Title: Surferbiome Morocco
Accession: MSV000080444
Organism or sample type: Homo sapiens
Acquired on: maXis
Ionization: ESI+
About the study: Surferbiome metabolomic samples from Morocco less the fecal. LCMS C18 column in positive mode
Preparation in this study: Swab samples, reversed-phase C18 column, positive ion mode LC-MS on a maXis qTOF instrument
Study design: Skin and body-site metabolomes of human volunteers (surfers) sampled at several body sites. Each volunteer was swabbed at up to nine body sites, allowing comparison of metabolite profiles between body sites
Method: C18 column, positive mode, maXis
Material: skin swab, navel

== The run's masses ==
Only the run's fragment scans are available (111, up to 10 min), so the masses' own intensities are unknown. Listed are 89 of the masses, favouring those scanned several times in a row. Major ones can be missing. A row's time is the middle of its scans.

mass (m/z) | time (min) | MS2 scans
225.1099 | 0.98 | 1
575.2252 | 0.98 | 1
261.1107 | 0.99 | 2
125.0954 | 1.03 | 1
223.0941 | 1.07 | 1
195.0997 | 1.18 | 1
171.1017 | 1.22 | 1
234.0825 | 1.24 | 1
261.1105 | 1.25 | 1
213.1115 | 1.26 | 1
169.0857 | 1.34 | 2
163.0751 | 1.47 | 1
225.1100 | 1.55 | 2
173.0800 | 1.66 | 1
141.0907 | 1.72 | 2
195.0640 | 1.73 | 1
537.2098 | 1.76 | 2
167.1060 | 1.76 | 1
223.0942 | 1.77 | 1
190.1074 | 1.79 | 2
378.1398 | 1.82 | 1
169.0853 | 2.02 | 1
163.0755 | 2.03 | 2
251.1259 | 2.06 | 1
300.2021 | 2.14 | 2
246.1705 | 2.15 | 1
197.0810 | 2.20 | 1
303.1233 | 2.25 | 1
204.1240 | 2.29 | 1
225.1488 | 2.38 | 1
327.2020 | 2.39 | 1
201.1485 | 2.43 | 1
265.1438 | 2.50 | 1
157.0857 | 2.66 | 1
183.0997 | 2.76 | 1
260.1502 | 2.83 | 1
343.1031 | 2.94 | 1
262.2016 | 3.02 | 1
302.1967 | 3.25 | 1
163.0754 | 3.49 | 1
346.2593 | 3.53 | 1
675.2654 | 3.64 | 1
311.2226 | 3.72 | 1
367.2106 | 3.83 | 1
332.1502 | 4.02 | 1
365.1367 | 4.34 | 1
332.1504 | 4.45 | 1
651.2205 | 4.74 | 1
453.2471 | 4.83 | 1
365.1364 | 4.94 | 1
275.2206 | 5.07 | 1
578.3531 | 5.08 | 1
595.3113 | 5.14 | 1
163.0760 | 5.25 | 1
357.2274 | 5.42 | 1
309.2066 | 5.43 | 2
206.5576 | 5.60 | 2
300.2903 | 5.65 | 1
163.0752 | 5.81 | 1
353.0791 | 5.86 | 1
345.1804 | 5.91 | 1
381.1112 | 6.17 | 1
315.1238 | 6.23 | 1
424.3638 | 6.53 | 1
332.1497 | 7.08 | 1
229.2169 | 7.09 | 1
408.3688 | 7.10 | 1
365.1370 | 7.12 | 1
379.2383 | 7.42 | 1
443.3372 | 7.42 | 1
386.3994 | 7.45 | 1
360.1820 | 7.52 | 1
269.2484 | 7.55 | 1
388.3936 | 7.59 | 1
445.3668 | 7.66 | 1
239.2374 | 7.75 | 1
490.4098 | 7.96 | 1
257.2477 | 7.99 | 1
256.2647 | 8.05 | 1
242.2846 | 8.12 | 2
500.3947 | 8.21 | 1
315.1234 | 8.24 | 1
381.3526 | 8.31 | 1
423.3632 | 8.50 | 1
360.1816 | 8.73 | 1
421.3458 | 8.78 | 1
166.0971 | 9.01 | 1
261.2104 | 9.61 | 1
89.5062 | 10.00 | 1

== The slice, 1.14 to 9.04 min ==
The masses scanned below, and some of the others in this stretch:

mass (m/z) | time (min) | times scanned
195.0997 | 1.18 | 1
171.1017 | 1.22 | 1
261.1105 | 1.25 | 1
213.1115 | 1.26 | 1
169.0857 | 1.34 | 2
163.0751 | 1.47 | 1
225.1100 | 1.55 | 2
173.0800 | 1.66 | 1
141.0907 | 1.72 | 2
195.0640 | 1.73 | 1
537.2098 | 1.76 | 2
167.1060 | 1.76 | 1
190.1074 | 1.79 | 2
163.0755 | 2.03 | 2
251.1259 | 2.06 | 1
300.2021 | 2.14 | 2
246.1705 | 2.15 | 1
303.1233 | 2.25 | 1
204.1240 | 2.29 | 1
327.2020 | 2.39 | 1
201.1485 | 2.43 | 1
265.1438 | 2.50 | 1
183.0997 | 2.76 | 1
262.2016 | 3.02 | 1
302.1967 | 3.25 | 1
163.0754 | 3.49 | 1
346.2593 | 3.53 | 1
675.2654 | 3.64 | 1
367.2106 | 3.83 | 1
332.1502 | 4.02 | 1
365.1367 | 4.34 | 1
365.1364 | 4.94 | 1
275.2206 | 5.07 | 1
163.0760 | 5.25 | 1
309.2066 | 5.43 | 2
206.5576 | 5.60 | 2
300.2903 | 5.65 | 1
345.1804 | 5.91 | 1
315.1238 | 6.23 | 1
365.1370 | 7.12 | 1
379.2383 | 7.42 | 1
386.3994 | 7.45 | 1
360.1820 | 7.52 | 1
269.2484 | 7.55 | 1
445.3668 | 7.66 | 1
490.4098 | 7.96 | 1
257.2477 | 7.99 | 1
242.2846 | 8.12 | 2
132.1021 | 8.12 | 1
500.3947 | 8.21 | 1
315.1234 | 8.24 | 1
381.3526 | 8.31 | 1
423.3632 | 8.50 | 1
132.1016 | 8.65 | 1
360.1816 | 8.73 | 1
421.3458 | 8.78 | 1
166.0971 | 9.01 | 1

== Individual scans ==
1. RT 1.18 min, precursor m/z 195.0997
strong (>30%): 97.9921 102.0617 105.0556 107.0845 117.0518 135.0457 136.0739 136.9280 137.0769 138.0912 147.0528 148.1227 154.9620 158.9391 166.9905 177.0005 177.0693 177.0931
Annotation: Precursor loses C6H6 to 117.0518. Best ion formula, uncertain: C9H16NaO3+. Another ion of the same compound would help confirm this. Much of the strong signal is not assigned to this ion.

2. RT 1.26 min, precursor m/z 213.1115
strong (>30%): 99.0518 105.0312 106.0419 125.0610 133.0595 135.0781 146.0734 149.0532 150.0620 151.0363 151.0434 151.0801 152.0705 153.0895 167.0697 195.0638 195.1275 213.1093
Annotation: Precursor loses C2H6O to 167.0697, C2H4O2 to 153.0895. Best ion formula, uncertain: C9H18NaO4+. The call may need more than this one scan. Much of the strong signal is not assigned to this ion.

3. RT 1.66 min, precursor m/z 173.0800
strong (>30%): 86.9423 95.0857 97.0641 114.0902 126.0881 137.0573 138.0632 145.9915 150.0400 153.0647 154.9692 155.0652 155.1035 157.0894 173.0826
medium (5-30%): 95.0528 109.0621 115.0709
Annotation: Best ion formula, uncertain: C8H13O4+. This scan alone may not settle the call. Much of the strong signal is not assigned to this ion.

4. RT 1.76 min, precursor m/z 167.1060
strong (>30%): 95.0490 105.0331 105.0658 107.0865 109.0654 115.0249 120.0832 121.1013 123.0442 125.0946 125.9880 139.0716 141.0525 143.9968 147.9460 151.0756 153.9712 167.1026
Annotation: Precursor loses C2H2O to 125.0946, CH2O2 to 121.1013. Formula: undetermined. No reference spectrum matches.

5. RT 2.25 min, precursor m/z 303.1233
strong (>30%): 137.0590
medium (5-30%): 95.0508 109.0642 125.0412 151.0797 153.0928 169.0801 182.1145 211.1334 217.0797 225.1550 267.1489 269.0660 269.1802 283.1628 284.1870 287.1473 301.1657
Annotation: Best ion formula, uncertain: C17H19O5+. This scan alone may not settle the call.

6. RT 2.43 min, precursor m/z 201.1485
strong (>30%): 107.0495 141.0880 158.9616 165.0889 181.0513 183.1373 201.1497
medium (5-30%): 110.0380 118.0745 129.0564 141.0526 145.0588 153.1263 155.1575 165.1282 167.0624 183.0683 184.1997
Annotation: Precursor loses H2O to 183.1373, 2 H2O to 165.1282. Best ion formula, uncertain: C11H21O3+. This scan alone may not settle the call. Much of the strong signal is not assigned to this ion.

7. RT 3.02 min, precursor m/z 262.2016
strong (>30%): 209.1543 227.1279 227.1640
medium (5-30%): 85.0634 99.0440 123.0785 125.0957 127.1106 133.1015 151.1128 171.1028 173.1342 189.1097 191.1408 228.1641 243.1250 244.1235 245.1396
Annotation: Precursor loses H2O + NH3 to 227.1640. C13H28NO4+; most likely C13H24O4 as [M+NH4]+. No structure assigned. This scan alone may not settle the call.
Ranked candidates for C13H24O4 [M+NH4]+:
- Brassylic acid, O=C(O)CCCCCCCCCCCC(=O)O, p=0.17
- something else, p=0.83

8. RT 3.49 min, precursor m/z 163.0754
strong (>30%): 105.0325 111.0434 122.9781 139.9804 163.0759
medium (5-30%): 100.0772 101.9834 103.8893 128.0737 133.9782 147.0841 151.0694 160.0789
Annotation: Best ion formula, uncertain: C10H11O2+. This scan alone may not settle the call.

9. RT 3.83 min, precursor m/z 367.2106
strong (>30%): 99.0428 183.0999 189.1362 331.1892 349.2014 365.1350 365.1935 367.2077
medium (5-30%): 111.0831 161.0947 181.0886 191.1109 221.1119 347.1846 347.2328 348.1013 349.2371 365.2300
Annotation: Precursor loses H2O to 349.2014, 2 H2O to 331.1892. Fragments with one fitting formula: 111.0831 C7H11O+. Formula: undetermined. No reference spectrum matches.

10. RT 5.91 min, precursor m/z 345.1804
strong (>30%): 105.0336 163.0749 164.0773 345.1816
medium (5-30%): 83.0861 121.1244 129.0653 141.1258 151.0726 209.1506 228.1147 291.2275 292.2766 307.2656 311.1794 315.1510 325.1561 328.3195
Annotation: Fragments with one fitting formula: 83.0861 C6H11+. Formula: undetermined. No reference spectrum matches.

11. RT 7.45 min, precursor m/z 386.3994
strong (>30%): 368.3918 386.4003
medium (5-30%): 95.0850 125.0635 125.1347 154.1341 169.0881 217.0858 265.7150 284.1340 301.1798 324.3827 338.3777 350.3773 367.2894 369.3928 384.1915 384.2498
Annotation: Precursor loses H2O to 368.3918, 2 H2O to 350.3773. Best ion formula, uncertain: C24H52NO2+. This scan alone may not settle the call.

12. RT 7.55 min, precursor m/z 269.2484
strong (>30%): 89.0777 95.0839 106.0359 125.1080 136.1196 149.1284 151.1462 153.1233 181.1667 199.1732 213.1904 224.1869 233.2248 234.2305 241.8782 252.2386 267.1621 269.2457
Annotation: Formula: undetermined. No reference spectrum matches.

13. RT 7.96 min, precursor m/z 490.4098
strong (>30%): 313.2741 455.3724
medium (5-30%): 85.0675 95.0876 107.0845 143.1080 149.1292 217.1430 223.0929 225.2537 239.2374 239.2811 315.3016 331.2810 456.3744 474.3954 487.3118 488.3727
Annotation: Precursor loses H2O + NH3 to 455.3724. Best ion formula, uncertain: C27H56NO6+. Another ion of the same compound would help confirm this.

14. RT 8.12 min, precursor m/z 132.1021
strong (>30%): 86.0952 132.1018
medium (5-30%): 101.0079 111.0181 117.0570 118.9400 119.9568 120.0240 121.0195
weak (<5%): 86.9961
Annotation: Best ion formula, uncertain: C6H14NO2+.

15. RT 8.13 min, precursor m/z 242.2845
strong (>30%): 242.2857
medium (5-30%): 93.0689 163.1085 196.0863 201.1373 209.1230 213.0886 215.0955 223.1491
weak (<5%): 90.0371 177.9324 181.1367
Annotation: Best ion formula, uncertain: C16H36N+. This scan alone may not settle the call.

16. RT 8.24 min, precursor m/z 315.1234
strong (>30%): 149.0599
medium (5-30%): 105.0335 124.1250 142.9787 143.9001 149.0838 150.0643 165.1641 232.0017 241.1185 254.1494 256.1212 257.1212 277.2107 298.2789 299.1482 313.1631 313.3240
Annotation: Likely Diethylene glycol dibenzoate, O=C(OCCOCCOC(=O)c1ccccc1)c1ccccc1 (C18H18O5, [M+H]+).
Ranked candidates for C18H18O5 [M+H]+:
- Diethylene glycol dibenzoate, O=C(OCCOCCOC(=O)c1ccccc1)c1ccccc1, p=0.79
- something else, p=0.21

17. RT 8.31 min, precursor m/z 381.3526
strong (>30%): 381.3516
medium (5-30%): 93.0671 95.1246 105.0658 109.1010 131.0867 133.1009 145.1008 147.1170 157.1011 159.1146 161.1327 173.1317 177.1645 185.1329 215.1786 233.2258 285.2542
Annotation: Best ion formula, uncertain: C28H45+. This scan alone may not settle the call.

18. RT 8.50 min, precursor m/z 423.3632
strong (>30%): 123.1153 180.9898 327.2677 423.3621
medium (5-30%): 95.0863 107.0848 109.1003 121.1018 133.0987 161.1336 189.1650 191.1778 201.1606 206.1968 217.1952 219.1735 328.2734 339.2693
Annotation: Assigned product ions: 327.2677 C23H35O+, 217.1952 C16H25+, 189.1650 C14H21+, 161.1336 C12H17+, 107.0848 C8H11+, 95.0863 C7H11+. Best ion formula, uncertain: C30H47O+.

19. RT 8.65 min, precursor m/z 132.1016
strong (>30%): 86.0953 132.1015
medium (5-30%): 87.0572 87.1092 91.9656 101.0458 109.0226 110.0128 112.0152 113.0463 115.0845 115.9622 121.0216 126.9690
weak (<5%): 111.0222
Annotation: Precursor loses CH2O2 to 86.0953. Fragments with one fitting formula: 87.0572 C3H7N2O+. Formula: undetermined. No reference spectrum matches.

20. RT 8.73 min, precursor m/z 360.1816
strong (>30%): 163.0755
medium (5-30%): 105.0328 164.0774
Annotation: Best ion formula, uncertain: C20H26NO5+. This scan alone may not settle the call.

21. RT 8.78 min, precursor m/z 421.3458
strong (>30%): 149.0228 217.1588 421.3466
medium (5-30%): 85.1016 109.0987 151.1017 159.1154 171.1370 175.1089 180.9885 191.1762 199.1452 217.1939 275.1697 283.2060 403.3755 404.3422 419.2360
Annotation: Best ion formula, uncertain: C30H45O+. This scan alone may not settle the call.

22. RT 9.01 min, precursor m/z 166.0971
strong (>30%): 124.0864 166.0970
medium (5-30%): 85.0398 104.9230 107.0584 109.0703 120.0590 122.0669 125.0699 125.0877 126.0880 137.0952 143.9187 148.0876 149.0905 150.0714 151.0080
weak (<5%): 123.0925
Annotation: Precursor loses H2O to 148.0876, C2H2O to 124.0864. Best ion formula, uncertain: C8H12N3O+. This scan alone may not settle the call.

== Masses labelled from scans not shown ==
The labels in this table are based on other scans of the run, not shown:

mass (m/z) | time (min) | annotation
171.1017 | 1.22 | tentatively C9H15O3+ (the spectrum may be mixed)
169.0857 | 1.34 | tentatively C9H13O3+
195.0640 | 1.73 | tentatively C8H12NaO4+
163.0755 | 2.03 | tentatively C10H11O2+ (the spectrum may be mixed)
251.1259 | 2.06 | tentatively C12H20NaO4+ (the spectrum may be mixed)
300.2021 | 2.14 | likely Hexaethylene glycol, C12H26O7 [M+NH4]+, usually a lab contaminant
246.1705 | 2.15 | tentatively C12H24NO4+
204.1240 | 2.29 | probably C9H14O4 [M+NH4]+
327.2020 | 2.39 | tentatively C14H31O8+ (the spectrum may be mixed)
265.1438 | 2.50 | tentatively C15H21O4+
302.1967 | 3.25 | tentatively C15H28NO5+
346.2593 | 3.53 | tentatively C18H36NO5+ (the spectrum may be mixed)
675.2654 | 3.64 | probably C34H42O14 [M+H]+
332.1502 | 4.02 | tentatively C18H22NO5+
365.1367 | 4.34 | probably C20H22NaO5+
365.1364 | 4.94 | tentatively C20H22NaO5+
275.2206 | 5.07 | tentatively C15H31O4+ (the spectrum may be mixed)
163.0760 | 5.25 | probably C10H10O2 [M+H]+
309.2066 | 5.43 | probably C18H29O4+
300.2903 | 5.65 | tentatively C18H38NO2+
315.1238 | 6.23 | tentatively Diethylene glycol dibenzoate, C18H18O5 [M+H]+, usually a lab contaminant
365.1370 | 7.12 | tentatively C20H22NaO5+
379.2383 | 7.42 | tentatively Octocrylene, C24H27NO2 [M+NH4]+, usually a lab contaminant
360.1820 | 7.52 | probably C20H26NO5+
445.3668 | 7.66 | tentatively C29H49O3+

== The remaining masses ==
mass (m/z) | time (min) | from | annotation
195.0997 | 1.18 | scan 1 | tentatively C9H16NaO3+ (the spectrum may be mixed)
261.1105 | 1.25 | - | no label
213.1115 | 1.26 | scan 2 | tentatively C9H18NaO4+ (the spectrum may be mixed)
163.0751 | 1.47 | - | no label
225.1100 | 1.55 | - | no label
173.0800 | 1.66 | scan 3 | tentatively C8H13O4+ (the spectrum may be mixed)
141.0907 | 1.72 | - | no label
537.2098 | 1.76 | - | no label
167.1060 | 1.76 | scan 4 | no label
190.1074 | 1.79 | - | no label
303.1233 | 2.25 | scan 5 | tentatively C17H19O5+
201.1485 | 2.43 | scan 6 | tentatively C11H21O3+ (the spectrum may be mixed)
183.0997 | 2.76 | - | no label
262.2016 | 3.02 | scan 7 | probably C13H24O4 [M+NH4]+
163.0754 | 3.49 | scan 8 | tentatively C10H11O2+
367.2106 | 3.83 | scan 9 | no label
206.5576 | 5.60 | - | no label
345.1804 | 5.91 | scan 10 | no label
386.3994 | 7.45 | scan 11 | tentatively C24H52NO2+
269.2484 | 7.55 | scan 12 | no label
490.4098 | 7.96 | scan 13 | tentatively C27H56NO6+
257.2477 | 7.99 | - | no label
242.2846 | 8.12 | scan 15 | tentatively C16H36N+
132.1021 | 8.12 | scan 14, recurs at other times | tentatively C6H14NO2+ (perhaps background, or a peak's tail)
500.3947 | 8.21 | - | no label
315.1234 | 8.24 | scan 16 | likely Diethylene glycol dibenzoate, C18H18O5 [M+H]+, usually a lab contaminant
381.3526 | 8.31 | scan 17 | tentatively C28H45+
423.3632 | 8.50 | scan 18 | tentatively C30H47O+
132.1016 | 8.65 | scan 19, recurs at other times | no label (perhaps background, or a peak's tail)
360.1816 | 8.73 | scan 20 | tentatively C20H26NO5+
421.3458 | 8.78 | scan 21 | tentatively C30H45O+
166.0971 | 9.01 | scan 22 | tentatively C8H12N3O+